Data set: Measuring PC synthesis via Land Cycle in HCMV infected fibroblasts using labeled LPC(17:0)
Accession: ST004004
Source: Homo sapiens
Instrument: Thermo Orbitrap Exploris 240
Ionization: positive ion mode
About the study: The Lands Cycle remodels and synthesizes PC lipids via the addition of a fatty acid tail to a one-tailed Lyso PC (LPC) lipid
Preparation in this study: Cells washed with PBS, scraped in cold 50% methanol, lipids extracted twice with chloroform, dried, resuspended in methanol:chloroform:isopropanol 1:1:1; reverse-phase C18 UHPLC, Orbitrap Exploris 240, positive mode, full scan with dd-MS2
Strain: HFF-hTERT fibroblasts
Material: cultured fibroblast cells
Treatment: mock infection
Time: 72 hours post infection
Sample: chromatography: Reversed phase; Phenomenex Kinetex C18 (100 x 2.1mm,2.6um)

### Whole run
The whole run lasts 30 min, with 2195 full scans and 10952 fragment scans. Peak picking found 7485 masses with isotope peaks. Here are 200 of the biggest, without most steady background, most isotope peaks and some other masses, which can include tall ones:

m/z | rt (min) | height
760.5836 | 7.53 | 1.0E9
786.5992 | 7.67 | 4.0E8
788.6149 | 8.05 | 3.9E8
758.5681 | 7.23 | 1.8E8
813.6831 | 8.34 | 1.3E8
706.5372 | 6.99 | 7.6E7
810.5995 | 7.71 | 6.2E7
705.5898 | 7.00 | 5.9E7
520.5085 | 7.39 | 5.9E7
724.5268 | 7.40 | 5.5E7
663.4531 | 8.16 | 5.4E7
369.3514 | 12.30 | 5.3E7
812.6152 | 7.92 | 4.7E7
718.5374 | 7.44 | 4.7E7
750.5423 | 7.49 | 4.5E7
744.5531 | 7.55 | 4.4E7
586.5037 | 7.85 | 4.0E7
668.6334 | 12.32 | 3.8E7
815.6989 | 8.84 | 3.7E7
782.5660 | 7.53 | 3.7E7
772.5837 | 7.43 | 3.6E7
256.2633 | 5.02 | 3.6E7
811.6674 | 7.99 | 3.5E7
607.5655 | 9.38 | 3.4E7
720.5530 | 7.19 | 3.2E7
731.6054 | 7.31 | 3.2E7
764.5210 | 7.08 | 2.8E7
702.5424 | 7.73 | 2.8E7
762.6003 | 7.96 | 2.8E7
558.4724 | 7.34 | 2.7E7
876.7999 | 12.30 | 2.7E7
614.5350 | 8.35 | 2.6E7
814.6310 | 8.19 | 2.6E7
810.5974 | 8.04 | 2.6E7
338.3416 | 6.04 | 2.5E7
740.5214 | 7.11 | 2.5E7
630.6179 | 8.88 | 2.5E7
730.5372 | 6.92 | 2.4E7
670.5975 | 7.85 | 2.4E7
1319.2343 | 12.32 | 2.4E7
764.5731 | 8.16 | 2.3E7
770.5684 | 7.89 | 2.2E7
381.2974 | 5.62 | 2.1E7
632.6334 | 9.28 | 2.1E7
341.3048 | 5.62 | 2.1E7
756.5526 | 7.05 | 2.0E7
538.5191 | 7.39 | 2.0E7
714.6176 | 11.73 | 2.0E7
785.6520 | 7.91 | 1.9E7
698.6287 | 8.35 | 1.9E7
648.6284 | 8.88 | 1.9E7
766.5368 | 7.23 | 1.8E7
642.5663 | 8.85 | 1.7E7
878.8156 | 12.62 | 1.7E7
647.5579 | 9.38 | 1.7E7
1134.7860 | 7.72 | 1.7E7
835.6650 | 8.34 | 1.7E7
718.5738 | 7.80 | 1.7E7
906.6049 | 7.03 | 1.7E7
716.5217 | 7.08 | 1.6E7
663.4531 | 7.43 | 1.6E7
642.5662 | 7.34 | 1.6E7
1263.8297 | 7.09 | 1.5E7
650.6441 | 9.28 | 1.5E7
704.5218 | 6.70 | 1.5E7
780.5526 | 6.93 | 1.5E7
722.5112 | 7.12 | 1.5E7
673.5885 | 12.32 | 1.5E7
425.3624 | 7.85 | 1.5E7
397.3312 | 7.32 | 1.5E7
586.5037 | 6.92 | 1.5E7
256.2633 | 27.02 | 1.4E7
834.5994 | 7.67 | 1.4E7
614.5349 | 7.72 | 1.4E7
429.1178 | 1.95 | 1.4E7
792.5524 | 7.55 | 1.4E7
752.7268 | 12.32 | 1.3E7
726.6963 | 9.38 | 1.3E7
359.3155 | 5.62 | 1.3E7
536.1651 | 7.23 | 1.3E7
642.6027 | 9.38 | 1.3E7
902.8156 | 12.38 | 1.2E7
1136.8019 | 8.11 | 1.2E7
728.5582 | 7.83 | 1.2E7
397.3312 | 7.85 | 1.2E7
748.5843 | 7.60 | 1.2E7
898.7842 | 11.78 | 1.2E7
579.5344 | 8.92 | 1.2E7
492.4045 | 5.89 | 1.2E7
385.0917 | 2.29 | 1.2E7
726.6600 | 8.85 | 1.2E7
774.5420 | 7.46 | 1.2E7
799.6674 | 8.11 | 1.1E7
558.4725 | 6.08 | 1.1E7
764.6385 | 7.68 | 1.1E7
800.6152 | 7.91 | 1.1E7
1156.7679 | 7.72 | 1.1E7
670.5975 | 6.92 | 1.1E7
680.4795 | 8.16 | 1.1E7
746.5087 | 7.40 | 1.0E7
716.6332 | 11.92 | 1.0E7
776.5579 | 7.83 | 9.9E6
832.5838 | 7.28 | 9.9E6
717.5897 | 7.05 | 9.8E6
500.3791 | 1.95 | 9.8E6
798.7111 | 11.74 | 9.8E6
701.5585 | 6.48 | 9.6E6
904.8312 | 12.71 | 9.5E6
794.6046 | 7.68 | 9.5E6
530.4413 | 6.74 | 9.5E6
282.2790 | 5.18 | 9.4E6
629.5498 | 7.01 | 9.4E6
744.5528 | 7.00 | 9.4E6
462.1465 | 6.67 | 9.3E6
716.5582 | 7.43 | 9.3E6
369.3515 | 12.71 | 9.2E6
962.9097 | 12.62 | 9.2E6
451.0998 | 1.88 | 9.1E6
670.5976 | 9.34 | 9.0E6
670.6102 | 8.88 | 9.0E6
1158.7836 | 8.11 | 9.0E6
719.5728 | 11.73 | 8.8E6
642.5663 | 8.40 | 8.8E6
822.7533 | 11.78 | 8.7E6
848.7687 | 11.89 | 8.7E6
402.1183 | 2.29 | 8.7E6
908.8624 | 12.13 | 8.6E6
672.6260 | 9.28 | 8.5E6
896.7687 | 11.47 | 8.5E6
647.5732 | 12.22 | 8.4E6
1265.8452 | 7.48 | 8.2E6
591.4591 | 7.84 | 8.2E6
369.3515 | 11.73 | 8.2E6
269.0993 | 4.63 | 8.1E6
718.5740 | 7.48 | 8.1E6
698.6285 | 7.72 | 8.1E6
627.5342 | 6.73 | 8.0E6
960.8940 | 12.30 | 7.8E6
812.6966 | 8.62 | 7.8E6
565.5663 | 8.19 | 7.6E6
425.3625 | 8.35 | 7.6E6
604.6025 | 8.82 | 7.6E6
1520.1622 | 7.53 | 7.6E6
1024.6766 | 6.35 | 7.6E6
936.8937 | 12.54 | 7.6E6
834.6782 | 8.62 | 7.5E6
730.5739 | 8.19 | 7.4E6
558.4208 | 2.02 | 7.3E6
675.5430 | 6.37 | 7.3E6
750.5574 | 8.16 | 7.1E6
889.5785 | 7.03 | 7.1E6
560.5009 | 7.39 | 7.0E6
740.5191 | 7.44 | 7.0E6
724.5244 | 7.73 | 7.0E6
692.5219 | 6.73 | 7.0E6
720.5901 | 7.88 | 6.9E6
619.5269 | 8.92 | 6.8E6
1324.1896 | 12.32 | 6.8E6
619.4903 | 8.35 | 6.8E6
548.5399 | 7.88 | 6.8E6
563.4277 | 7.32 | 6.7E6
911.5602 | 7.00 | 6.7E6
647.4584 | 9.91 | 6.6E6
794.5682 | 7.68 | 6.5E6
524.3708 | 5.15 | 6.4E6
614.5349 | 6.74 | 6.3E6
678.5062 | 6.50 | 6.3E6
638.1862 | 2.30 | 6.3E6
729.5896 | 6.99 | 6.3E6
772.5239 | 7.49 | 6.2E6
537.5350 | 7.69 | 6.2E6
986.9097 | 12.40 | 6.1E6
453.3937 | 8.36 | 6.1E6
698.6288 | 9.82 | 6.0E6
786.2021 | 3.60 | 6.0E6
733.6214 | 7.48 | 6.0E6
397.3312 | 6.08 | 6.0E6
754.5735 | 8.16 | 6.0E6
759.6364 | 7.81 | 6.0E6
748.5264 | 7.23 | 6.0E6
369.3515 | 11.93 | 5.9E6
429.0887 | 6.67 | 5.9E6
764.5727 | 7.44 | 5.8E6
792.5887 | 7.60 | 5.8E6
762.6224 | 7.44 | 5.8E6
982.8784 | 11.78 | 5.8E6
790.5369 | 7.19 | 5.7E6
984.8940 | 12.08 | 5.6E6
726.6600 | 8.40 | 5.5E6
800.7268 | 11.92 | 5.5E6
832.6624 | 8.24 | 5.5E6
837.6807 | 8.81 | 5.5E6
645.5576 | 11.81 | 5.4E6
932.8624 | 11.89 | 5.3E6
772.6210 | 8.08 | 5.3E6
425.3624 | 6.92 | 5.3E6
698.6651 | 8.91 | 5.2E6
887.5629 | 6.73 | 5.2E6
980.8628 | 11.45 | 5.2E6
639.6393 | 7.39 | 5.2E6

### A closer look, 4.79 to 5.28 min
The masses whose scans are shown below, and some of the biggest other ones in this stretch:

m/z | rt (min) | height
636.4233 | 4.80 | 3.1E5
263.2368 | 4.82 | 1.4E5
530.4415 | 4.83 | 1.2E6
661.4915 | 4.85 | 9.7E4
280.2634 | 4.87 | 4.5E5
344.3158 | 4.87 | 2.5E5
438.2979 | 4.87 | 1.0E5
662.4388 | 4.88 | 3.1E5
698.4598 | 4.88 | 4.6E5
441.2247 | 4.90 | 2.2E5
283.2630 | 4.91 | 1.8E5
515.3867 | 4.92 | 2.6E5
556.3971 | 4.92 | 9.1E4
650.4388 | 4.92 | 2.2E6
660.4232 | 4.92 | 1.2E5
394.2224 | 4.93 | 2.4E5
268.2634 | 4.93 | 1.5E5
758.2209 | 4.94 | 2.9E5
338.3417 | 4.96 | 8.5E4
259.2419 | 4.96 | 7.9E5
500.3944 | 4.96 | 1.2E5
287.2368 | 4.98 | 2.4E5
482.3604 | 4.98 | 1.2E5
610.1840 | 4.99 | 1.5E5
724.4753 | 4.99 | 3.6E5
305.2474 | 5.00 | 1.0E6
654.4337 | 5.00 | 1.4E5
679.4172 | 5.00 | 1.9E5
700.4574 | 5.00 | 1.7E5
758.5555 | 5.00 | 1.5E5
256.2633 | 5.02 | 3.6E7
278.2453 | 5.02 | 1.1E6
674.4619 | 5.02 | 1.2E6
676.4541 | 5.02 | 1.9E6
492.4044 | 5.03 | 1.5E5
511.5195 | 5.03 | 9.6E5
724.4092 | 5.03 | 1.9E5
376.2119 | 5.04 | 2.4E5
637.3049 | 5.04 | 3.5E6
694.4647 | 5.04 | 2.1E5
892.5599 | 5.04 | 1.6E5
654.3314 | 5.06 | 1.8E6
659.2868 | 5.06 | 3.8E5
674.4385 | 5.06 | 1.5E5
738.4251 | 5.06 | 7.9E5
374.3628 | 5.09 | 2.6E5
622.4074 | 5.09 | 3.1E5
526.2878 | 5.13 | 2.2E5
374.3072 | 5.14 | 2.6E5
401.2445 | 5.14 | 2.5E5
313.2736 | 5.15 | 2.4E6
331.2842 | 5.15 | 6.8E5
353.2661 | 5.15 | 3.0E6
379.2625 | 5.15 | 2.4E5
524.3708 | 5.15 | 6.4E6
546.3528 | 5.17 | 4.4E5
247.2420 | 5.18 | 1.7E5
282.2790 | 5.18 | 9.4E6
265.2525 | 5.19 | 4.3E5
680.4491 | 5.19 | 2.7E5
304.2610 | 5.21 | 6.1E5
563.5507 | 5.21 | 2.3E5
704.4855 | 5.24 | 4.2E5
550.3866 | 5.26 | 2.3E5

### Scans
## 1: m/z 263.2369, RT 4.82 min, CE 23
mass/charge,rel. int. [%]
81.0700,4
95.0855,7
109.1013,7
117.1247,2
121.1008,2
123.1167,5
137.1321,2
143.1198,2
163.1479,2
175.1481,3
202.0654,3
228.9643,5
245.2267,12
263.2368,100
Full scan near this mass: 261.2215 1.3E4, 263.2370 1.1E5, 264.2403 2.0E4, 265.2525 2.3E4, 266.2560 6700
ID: Composition C18H31O+; not identified further. Class: Fatty Acyls.
Peak formulas, by exact mass: 263.2368: C18H31O+ (precursor) | 245.2267: C18H29+ (loss of H2O) | 175.1481: C13H19+ (loss of C5H12O) | 163.1479: C12H19+ | 137.1321: C10H17+ | 123.1167: C9H15+ | 121.1008: C9H13+ | 109.1013: C8H13+ | 95.0855: C7H11+ | 81.0700: C6H9+

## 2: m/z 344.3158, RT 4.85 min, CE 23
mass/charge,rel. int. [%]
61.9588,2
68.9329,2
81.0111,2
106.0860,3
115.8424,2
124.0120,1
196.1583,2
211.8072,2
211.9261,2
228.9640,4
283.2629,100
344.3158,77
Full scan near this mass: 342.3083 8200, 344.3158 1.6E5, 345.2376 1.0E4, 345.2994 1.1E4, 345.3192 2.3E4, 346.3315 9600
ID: Composition C20H42NO3+; not identified further. A better scan would help confirm this.
Peak formulas, by exact mass: 344.3158: C20H42NO3+ (precursor) | 283.2629: C18H35O2+ (loss of C2H7NO)

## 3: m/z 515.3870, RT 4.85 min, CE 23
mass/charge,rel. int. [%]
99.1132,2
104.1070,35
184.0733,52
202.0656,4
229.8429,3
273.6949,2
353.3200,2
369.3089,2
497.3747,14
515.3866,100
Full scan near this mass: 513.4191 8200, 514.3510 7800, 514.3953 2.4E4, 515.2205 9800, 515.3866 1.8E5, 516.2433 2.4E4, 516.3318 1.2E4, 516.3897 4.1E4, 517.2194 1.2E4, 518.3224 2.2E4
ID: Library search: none. Tentative formulas, best first: C28H55N2O4S+, score 0.76. The first would be C28H54N2O4S as [M+H]+. Under C28H55N2O4S+: peaks explained: 353.3200 C26H41+, 104.1070 C5H14NO+.

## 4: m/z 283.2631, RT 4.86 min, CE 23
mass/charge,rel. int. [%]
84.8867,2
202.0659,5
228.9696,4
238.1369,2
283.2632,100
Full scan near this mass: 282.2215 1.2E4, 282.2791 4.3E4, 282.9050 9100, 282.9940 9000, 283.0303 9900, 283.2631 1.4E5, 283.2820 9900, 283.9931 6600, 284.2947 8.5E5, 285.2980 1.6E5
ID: Appears at about the same time as scan 2, whose fragments include this mass, so it may be a piece formed before the scan. From this scan alone: Best ion formula, uncertain: C18H35O2+.

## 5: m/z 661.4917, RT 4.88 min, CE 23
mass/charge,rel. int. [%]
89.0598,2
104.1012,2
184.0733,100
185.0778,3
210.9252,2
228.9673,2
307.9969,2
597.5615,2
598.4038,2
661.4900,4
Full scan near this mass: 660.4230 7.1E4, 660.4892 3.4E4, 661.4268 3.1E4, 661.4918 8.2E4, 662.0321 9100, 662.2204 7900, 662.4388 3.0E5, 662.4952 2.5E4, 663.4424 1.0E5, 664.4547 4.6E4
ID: Best ion formula, uncertain: C35H70N2O7P+. A better scan would help confirm this.
Peak formulas, by exact mass: 661.4900: C35H70N2O7P+ (precursor) | 184.0733: C5H15NO4P+

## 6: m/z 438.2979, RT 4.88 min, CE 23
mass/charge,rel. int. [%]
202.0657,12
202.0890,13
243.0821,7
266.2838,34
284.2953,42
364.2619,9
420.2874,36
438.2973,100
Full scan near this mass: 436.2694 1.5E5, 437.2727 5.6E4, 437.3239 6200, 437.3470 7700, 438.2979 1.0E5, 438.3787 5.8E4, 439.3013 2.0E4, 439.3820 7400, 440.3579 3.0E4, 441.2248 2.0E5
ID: [M+H]+ of LPE O-16:1, C21H44NO6P.
Peak formulas, by exact mass: 438.2973: C21H45NO6P+ (precursor) | 420.2874: C21H43NO5P+ (loss of H2O) | 364.2619: C18H39NO4P+ (loss of C3H6O2) | 284.2953: C18H38NO+ | 266.2838: C18H36N+

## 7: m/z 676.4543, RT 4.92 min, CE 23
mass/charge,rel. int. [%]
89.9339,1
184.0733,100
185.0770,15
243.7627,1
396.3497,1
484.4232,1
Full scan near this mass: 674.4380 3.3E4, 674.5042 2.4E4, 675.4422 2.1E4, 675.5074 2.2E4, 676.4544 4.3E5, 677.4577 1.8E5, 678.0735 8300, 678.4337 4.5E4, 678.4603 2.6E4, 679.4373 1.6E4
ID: Best ion formula, uncertain: C35H67NO9P+. Class: Glycerophospholipids.
Peak formulas, by exact mass: 184.0733: C5H15NO4P+

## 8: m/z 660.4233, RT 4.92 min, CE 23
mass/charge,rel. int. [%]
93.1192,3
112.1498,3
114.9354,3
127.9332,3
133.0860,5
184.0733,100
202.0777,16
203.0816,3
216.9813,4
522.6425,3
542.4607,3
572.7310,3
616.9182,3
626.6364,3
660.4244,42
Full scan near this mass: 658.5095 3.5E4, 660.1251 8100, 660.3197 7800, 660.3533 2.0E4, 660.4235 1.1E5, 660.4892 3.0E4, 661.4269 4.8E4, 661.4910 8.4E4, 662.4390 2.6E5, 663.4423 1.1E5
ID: Tentatively the lipid PS O-28:3 (C34H62NO9P, [M+H]+). A better scan would help confirm this.
Peak formulas, by exact mass: 660.4244: C34H63NO9P+ (precursor) | 184.0733: C5H15NO4P+

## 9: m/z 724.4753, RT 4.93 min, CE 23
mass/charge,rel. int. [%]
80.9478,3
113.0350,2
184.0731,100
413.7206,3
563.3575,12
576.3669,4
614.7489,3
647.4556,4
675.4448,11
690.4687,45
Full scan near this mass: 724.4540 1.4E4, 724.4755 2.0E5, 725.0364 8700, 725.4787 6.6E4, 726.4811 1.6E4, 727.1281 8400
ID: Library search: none. Tentative formulas, best first: C41H67NNaO8+, score 0.27.

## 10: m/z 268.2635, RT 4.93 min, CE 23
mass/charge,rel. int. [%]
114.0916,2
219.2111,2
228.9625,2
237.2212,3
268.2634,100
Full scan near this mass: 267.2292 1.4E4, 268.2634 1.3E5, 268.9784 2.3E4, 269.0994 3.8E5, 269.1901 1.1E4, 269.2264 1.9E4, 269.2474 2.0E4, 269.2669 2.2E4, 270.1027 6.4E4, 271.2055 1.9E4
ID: Composition C17H34NO+; not identified further.
Peak formulas, by exact mass: 268.2634: C17H34NO+ (precursor) | 237.2212: C16H29O+ (loss of CH5N) | 219.2111: C16H27+ | 114.0916: C6H12NO+

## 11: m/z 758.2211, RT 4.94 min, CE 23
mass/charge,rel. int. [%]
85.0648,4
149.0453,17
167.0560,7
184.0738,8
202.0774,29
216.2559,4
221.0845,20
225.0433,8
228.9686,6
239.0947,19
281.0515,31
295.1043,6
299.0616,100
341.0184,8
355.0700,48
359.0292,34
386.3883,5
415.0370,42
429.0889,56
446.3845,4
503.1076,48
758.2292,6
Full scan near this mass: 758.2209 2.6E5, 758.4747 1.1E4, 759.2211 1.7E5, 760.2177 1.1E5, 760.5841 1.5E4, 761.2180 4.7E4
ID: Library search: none. Formula: undetermined.

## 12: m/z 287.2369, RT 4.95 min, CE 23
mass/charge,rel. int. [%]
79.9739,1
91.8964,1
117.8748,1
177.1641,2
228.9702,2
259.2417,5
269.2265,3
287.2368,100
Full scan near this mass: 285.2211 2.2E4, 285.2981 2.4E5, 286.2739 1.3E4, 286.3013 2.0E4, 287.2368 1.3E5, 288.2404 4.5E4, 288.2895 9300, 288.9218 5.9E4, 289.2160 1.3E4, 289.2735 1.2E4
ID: Composition C20H31O+; not identified further.
Peak formulas, by exact mass: 287.2368: C20H31O+ (precursor) | 269.2265: C20H29+ (loss of H2O) | 259.2417: C19H31+ (loss of CO) | 177.1641: C13H21+
Structure candidates, most likely first: miltiradien-20-al, CC(C)C1=CCC2=C(CCC3C(C)(C)CCCC23C=O)C1 as [M+H]+, p=0.05 | Kolavenic acid, CC(=CC(=O)O)CCC1(C)C(C)CCC2(C)C(C)=CCCC21 as [M+H-H2O]+, p=0.04 | palustradienal, CC(C)C1=CC2=C(CC1)C1(C)CCCC(C)(C=O)C1CC2 as [M+H]+, p=0.03 | not listed, p=0.88

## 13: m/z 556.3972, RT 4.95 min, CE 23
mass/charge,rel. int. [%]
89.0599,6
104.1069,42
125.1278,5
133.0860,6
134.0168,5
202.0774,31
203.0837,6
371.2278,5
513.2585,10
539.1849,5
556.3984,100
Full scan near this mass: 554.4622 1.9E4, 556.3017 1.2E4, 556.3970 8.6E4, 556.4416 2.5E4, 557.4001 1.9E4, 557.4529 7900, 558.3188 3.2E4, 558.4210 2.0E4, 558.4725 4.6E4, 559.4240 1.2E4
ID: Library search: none. Tentative formulas, best first: C27H59NO8P+, score 0.33.

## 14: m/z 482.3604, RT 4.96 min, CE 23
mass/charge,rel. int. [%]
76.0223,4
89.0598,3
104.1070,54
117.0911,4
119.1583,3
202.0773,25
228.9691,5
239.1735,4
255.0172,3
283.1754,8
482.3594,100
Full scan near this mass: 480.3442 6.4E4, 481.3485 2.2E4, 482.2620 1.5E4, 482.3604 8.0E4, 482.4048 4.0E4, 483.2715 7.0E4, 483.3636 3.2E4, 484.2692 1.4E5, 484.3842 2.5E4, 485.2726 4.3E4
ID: Likely formula C24H52NO6P ([M+H]+, ion C24H53NO6P+). Class: Glycerophospholipids.
Peak formulas, by exact mass: 482.3594: C24H53NO6P+ (precursor) | 117.0911: C6H13O2+ | 104.1070: C5H14NO+

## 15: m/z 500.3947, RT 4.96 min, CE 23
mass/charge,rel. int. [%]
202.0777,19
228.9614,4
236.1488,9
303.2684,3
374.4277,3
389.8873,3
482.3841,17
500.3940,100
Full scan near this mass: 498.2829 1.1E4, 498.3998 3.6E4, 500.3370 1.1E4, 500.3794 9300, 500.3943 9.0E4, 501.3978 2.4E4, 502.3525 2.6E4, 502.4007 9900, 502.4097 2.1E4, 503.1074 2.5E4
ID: Best ion formula, uncertain: C28H54NO6+.

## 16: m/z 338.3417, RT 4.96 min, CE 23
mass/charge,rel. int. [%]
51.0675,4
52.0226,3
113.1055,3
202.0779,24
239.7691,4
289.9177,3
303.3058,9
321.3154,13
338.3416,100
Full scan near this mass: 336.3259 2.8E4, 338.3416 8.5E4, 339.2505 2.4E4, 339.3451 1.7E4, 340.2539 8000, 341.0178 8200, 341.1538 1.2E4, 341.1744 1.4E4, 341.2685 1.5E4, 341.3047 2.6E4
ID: Composition C22H44NO+; not identified further. A better scan would help confirm this.

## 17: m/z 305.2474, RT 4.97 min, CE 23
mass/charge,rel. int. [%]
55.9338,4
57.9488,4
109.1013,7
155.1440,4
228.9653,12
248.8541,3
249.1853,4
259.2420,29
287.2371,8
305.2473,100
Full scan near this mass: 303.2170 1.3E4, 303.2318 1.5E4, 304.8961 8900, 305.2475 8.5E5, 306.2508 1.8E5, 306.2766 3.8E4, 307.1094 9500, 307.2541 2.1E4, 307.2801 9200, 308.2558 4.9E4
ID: Likely formula C20H32O2 ([M+H]+, ion C20H33O2+).
Peak formulas, by exact mass: 305.2473: C20H33O2+ (precursor) | 287.2371: C20H31O+ (loss of H2O) | 259.2420: C19H31+ (loss of CH2O2) | 249.1853: C16H25O2+ (loss of C4H8) | 109.1013: C8H13+
Structure candidates for C20H32O2 [M+H]+, most likely first: 8-Abietenic acid, CC(C)C1CCC2=C(CCC3C(C)(C(=O)O)CCCC23C)C1, p=0.18 | Dihydroisopimaric acid, CCC1(C)CCC2C(=CCC3C(C)(C(=O)O)CCCC23C)C1, p=0.04 | CCC1(C)CCC2(C)C(CCC3C4(C)CCCC32OC4=O)C1, p=0.03 | not listed, p=0.75

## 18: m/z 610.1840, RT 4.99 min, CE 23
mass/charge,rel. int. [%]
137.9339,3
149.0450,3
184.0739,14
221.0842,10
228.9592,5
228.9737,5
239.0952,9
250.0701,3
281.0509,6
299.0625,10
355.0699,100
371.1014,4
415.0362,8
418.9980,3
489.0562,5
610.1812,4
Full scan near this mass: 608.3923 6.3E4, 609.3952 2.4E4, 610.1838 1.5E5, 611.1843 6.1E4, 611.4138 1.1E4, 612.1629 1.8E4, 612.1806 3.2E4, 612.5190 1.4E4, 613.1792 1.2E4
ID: Likely siloxane background ion.

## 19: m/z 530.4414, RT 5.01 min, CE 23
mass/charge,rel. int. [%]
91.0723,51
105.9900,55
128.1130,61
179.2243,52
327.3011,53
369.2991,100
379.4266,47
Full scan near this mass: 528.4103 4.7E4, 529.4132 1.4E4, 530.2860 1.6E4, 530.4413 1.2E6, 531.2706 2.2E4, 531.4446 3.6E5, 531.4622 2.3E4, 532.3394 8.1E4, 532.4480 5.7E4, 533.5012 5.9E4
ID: Best ion formula, uncertain: C30H60NO6+.

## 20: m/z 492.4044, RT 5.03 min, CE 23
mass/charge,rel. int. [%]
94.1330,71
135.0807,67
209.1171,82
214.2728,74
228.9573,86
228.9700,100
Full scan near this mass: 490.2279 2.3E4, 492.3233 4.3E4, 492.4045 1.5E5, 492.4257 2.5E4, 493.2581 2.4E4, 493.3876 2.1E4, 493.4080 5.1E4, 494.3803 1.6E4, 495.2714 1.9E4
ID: Best ion formula, uncertain: C30H54NO4+. A better scan would help confirm this. Some main peaks are unassigned, so the spectrum may be mixed.

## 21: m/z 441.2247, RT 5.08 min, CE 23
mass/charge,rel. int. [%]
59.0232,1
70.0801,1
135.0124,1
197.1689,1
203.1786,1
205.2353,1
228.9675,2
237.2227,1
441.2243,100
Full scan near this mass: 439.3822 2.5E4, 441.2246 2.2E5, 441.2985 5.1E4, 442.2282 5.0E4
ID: Best ion formula, uncertain: C24H34NaO6+. Another ion of the same compound would help confirm this.

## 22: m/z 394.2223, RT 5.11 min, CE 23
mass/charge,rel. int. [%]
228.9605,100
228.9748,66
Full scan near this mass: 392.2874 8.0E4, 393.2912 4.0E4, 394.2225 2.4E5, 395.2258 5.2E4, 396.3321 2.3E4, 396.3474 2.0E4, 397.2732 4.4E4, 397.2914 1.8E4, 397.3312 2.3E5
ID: Best ion formula, uncertain: C21H32NO6+. Another ion of the same compound would help confirm this. Some main peaks are unassigned, so the spectrum may be mixed.

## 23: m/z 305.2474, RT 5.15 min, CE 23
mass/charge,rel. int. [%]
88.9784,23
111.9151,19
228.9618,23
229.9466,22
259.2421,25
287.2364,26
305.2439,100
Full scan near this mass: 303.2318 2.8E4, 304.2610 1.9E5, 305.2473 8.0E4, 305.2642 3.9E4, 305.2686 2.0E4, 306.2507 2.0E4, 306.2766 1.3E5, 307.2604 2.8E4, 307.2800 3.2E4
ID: Composition C20H33O2+; not identified further.

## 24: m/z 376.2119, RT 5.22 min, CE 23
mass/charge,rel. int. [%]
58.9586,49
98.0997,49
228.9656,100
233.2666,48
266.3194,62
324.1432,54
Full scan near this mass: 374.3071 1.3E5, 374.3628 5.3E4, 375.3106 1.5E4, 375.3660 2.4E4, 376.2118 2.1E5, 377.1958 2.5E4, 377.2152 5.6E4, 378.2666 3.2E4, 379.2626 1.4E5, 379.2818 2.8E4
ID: Best ion formula, uncertain: C21H30NO5+. A better scan would help confirm this. Some main peaks are unassigned, so the spectrum may be mixed.

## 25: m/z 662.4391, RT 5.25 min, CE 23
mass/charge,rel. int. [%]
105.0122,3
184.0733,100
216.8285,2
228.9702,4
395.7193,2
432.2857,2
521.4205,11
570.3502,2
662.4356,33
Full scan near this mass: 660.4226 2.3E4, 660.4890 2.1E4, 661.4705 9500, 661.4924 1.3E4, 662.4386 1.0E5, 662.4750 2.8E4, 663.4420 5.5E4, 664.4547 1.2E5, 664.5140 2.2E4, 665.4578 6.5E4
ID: Best ion formula, uncertain: C34H65NO9P+. Class: Glycerophospholipids.
Peak formulas, by exact mass: 662.4356: C34H65NO9P+ (precursor) | 521.4205: C32H57O5+ | 184.0733: C5H15NO4P+

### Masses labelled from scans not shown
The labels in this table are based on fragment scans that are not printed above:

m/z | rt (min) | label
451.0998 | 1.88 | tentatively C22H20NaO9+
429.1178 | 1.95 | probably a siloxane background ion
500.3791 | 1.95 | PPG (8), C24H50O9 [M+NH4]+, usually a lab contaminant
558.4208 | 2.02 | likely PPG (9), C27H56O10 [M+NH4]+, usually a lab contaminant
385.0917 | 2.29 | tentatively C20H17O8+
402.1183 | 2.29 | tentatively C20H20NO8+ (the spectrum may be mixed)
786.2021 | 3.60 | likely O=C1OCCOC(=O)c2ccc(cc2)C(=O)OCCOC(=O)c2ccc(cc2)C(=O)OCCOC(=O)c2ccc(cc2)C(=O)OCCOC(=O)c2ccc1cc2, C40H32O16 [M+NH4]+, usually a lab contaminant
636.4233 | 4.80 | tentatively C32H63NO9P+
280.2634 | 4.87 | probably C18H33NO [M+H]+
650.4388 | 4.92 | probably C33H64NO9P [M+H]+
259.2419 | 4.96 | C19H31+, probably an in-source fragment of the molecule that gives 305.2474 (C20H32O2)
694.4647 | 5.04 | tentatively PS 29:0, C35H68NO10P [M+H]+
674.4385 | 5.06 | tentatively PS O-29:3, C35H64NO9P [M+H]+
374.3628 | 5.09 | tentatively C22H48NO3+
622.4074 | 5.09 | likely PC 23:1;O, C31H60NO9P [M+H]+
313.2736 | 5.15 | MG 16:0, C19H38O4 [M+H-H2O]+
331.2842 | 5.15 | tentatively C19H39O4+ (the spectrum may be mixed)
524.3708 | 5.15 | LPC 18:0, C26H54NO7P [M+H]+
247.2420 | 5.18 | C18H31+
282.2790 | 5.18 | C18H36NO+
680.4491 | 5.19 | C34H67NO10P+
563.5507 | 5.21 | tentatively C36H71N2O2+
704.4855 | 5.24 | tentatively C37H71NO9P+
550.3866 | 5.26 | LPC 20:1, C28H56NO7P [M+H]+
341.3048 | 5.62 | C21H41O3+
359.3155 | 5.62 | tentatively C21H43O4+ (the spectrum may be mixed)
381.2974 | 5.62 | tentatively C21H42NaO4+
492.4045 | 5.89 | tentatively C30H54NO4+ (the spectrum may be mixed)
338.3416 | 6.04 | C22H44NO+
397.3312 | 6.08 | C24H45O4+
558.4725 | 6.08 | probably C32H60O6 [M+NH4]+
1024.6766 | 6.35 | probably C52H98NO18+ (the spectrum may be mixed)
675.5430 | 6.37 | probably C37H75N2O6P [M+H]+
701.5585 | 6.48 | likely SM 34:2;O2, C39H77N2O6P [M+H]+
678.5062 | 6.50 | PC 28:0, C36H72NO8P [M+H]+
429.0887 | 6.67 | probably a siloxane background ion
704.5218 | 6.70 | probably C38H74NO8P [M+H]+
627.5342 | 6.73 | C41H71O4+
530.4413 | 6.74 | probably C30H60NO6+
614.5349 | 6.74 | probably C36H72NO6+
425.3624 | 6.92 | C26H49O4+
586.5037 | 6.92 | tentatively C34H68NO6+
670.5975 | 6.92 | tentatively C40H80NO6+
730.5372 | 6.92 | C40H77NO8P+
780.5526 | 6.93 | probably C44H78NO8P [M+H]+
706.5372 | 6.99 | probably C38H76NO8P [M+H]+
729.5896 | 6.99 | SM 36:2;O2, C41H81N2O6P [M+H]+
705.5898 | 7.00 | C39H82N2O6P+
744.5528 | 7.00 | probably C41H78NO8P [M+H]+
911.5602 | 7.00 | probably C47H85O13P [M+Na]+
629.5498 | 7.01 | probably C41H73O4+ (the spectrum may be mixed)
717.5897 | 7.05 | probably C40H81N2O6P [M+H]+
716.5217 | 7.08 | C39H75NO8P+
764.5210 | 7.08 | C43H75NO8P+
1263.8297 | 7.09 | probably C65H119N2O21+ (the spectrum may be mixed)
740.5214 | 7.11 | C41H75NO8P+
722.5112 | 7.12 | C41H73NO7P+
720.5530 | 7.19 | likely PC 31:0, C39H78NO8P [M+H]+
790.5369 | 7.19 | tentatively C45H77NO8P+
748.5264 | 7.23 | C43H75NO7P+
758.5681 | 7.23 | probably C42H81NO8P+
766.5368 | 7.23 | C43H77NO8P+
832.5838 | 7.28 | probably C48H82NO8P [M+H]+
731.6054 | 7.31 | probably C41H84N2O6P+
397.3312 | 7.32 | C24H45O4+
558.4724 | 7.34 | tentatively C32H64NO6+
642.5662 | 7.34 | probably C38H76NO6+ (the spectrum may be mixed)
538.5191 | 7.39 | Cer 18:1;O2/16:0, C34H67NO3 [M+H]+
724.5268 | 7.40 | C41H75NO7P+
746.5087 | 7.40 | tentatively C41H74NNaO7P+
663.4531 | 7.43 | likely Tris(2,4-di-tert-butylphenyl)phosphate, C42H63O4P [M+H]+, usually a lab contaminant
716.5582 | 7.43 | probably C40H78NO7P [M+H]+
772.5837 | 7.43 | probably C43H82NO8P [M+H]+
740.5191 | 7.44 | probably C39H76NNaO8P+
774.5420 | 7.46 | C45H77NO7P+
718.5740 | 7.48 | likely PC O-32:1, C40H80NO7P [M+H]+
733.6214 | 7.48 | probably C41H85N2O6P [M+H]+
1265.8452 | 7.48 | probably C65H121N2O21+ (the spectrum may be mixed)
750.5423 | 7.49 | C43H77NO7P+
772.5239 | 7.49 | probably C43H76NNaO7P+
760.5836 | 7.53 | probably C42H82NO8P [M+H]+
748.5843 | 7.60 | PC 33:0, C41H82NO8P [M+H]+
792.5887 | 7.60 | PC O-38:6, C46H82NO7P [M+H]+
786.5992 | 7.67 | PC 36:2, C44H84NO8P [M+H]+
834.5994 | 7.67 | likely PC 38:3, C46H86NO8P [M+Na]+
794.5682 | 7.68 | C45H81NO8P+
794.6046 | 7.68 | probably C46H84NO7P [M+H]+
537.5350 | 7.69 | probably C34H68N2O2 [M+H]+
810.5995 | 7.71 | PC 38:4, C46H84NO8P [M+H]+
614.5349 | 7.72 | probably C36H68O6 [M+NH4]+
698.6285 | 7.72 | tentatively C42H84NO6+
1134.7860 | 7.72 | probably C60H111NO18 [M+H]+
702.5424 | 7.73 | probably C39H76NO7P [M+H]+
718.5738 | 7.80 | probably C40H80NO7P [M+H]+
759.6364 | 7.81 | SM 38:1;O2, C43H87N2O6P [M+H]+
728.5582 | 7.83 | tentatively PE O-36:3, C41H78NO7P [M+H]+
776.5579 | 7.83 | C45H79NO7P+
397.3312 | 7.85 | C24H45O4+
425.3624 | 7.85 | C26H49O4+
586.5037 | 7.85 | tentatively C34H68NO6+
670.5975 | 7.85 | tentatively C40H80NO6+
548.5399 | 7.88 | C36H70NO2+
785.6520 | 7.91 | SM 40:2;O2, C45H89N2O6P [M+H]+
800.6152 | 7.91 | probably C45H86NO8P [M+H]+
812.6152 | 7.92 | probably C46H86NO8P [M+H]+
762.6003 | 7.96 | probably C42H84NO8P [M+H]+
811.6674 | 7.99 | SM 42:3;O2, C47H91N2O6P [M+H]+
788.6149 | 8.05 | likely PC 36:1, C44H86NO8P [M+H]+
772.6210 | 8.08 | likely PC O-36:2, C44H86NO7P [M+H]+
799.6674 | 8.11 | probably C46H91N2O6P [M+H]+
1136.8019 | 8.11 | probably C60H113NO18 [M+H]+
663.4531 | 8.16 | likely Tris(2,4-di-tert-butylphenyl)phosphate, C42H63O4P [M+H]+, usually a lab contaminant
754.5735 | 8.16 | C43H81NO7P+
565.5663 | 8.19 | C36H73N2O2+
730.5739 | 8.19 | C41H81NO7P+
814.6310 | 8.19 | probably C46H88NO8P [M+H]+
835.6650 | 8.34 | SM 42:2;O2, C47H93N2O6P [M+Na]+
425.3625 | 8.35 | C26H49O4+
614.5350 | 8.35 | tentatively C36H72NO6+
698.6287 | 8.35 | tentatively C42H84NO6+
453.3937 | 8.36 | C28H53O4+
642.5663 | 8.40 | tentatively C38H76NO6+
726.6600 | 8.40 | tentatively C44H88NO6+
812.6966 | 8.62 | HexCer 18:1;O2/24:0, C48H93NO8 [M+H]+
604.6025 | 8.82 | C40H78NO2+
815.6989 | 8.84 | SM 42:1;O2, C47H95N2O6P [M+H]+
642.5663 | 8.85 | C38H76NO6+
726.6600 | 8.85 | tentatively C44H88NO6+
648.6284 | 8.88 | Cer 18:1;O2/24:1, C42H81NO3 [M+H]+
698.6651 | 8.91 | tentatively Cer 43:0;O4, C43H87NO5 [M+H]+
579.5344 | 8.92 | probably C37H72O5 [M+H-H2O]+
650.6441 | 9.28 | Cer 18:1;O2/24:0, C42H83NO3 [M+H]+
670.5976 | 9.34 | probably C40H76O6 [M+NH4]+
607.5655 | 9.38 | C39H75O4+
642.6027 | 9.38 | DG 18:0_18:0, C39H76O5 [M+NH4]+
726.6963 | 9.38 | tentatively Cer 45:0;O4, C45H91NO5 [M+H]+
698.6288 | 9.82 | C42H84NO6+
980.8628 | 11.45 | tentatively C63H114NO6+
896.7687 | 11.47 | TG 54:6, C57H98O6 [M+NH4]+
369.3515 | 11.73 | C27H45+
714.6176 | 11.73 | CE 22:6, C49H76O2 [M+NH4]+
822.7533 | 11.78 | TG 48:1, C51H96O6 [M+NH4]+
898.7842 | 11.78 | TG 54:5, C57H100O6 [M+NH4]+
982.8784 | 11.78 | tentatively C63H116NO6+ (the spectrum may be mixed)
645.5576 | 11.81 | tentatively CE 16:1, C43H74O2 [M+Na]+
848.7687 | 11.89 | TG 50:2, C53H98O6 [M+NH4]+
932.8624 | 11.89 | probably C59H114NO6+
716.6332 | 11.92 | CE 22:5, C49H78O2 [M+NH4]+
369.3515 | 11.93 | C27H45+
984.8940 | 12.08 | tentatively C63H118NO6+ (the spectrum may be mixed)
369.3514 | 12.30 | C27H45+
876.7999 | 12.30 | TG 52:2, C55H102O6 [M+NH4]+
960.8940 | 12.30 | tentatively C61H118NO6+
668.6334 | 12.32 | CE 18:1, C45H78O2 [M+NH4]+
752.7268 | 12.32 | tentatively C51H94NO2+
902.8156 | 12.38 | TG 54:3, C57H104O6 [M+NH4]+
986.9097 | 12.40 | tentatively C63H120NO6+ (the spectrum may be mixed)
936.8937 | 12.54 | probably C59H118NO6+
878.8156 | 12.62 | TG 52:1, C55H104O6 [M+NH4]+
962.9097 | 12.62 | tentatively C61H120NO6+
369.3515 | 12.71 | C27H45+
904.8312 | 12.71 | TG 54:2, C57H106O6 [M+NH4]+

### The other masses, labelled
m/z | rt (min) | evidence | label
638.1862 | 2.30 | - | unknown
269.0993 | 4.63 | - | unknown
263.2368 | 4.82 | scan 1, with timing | probably [M+H-NH3]+ of the molecule that gives 280.2634 (C18H33NO)
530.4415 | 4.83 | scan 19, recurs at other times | tentatively C30H60NO6+ (perhaps background, or a peak's tail)
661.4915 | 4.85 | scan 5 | tentatively C35H70N2O7P+
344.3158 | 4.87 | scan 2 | probably C20H42NO3+
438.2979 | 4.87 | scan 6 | LPE O-16:1, C21H44NO6P [M+H]+
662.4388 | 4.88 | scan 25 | tentatively C34H65NO9P+
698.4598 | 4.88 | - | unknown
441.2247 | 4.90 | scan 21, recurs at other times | tentatively C24H34NaO6+ (perhaps background, or a peak's tail)
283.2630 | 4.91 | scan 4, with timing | C18H35O2+, probably an in-source fragment of the molecule that gives 344.3158 (C20H42NO3+)
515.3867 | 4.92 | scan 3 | unknown
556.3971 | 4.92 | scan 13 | unknown
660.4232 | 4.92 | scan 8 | tentatively PS O-28:3, C34H62NO9P [M+H]+
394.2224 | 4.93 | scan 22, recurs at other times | tentatively C21H32NO6+ (the spectrum may be mixed) (perhaps background, or a peak's tail)
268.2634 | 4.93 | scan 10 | C17H34NO+
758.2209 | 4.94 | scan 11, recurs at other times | unknown (perhaps background, or a peak's tail)
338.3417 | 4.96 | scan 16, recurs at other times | probably C22H44NO+ (perhaps background, or a peak's tail)
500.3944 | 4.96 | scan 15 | tentatively C28H54NO6+
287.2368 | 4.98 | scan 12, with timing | C20H31O+, probably an in-source fragment of the molecule that gives 305.2474 (C20H32O2)
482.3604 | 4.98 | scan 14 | probably C24H52NO6P [M+H]+
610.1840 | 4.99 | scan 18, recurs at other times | probably a siloxane background ion (perhaps background, or a peak's tail)
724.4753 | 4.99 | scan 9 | unknown
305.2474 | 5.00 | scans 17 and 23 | probably C20H32O2 [M+H]+
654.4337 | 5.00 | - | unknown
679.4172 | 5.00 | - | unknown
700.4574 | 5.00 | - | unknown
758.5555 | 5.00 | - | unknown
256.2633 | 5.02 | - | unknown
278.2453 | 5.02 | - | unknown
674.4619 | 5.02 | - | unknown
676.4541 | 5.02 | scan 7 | tentatively C35H67NO9P+
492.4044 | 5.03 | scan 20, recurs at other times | tentatively C30H54NO4+ (the spectrum may be mixed) (perhaps background, or a peak's tail)
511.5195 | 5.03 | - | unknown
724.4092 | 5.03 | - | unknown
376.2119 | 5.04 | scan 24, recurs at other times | tentatively C21H30NO5+ (the spectrum may be mixed) (perhaps background, or a peak's tail)
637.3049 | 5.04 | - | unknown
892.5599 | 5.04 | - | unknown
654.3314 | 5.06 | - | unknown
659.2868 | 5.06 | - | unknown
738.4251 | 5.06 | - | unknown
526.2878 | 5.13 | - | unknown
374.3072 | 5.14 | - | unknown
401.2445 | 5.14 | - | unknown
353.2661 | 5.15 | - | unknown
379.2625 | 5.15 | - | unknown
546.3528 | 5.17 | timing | probably [M+Na]+ of the molecule that gives 524.3708 (LPC 18:0)
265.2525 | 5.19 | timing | probably [M+H-NH3]+ of the molecule that gives 282.2790 (C18H35NO)
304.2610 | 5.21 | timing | probably [M+Na]+ of the molecule that gives 282.2790 (C18H35NO)
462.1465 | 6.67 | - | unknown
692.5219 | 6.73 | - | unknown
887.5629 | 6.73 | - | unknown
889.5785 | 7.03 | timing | probably [M+H]+ of the molecule that gives 911.5602 (C47H85O13P)
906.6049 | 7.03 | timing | probably [M+NH4]+ of the molecule that gives 911.5602 (C47H85O13P)
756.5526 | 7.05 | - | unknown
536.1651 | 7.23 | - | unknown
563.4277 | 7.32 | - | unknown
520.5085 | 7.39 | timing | probably [M+H-H2O]+ of the molecule that gives 538.5191 (Cer 18:1;O2/16:0)
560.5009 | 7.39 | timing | probably [M+Na]+ of the molecule that gives 538.5191 (Cer 18:1;O2/16:0)
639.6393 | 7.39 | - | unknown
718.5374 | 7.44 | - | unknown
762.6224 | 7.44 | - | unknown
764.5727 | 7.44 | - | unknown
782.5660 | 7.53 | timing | probably [M+Na]+ of the molecule that gives 760.5836 (C42H82NO8P)
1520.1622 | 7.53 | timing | probably [2M+H]+ of the molecule that gives 760.5836 (C42H82NO8P)
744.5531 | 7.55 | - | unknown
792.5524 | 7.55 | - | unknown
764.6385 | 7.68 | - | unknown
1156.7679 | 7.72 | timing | probably [M+Na]+ of the molecule that gives 1134.7860 (C60H111NO18)
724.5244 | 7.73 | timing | probably [M+Na]+ of the molecule that gives 702.5424 (C39H76NO7P)
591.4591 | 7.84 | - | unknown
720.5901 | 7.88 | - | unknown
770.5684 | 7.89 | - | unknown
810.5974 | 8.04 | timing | probably [M+Na]+ of the molecule that gives 788.6149 (likely PC 36:1)
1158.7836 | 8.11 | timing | probably [M+Na]+ of the molecule that gives 1136.8019 (C60H113NO18)
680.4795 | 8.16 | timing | probably [M+NH4]+ of the molecule that gives 663.4531 (likely Tris(2,4-di-tert-butylphenyl)phosphate), usually a lab contaminant
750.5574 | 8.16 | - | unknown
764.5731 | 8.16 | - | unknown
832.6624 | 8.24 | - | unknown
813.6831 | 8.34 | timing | probably [M+H]+ of the molecule that gives 835.6650 (SM 42:2;O2)
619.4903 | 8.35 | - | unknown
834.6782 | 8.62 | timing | probably [M+Na]+ of the molecule that gives 812.6966 (HexCer 18:1;O2/24:0)
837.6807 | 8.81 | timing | probably [M+Na]+ of the molecule that gives 815.6989 (SM 42:1;O2)
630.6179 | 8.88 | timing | probably [M+H-H2O]+ of the molecule that gives 648.6284 (Cer 18:1;O2/24:1)
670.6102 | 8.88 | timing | probably [M+Na]+ of the molecule that gives 648.6284 (Cer 18:1;O2/24:1)
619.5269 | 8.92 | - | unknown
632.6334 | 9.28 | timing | probably [M+H-H2O]+ of the molecule that gives 650.6441 (Cer 18:1;O2/24:0)
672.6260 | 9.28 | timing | probably [M+Na]+ of the molecule that gives 650.6441 (Cer 18:1;O2/24:0)
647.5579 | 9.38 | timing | probably [M+Na]+ of the molecule that gives 642.6027 (DG 18:0_18:0)
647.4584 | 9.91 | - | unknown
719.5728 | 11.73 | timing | probably [M+Na]+ of the molecule that gives 714.6176 (CE 22:6)
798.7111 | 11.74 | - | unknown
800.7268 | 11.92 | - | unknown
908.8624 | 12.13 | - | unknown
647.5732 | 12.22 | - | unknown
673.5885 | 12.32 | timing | probably [M+Na]+ of the molecule that gives 668.6334 (CE 18:1)
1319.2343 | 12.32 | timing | probably [2M+NH4]+ of the molecule that gives 668.6334 (CE 18:1)
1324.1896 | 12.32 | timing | probably [2M+Na]+ of the molecule that gives 668.6334 (CE 18:1)
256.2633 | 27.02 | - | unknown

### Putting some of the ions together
- At 4.87 min, 2 masses probably come from one molecule, C18H33NO: 280.2634 [M+H]+ and 263.2368 [M+H-NH3]+.
- At 5.00 min, 3 masses probably come from one molecule, C20H32O2: 305.2474 [M+H]+, 259.2419 fragment and 287.2368 fragment.
- At 5.15 min, 2 masses probably come from one molecule, LPC 18:0 (C26H54NO7P): 524.3708 [M+H]+ and 546.3528 [M+Na]+.
- At 5.18 min, 3 masses probably come from one molecule, C18H35NO: 282.2790 [M+H]+, 304.2610 [M+Na]+ and 265.2525 [M+H-NH3]+.
- At 7.00 min, 3 masses probably come from one molecule, C47H85O13P: 911.5602 [M+Na]+, 889.5785 [M+H]+ and 906.6049 [M+NH4]+.
- At 7.39 min, 3 masses probably come from one molecule, Cer 18:1;O2/16:0 (C34H67NO3): 538.5191 [M+H]+, 560.5009 [M+Na]+ and 520.5085 [M+H-H2O]+.
- At 7.53 min, 3 masses probably come from one molecule, C42H82NO8P: 760.5836 [M+H]+, 782.5660 [M+Na]+ and 1520.1622 [2M+H]+.
- At 7.72 min, 2 masses probably come from one molecule, C60H111NO18: 1134.7860 [M+H]+ and 1156.7679 [M+Na]+.
- At 7.73 min, 2 masses probably come from one molecule, C39H76NO7P: 702.5424 [M+H]+ and 724.5244 [M+Na]+.
- At 8.05 min, 2 masses probably come from one molecule, likely PC 36:1 (C44H86NO8P): 788.6149 [M+H]+ and 810.5974 [M+Na]+.
- At 8.11 min, 2 masses probably come from one molecule, C60H113NO18: 1136.8019 [M+H]+ and 1158.7836 [M+Na]+.
- At 8.16 min, 2 masses probably come from one molecule, likely Tris(2,4-di-tert-butylphenyl)phosphate (C42H63O4P), usually a lab contaminant: 663.4531 [M+H]+ and 680.4795 [M+NH4]+.
- At 8.34 min, 2 masses probably come from one molecule, SM 42:2;O2 (C47H93N2O6P): 835.6650 [M+Na]+ and 813.6831 [M+H]+.
- At 8.62 min, 2 masses probably come from one molecule, HexCer 18:1;O2/24:0 (C48H93NO8): 812.6966 [M+H]+ and 834.6782 [M+Na]+.
- At 8.84 min, 2 masses probably come from one molecule, SM 42:1;O2 (C47H95N2O6P): 815.6989 [M+H]+ and 837.6807 [M+Na]+.
- At 8.88 min, 3 masses probably come from one molecule, Cer 18:1;O2/24:1 (C42H81NO3): 648.6284 [M+H]+, 670.6102 [M+Na]+ and 630.6179 [M+H-H2O]+.
- At 9.28 min, 3 masses probably come from one molecule, Cer 18:1;O2/24:0 (C42H83NO3): 650.6441 [M+H]+, 672.6260 [M+Na]+ and 632.6334 [M+H-H2O]+.
- At 9.38 min, 2 masses probably come from one molecule, DG 18:0_18:0 (C39H76O5): 642.6027 [M+NH4]+ and 647.5579 [M+Na]+.
- At 11.73 min, 2 masses probably come from one molecule, CE 22:6 (C49H76O2): 714.6176 [M+NH4]+ and 719.5728 [M+Na]+.
- At 12.32 min, 4 masses probably come from one molecule, CE 18:1 (C45H78O2): 668.6334 [M+NH4]+, 673.5885 [M+Na]+, 1324.1896 [2M+Na]+ and 1319.2343 [2M+NH4]+.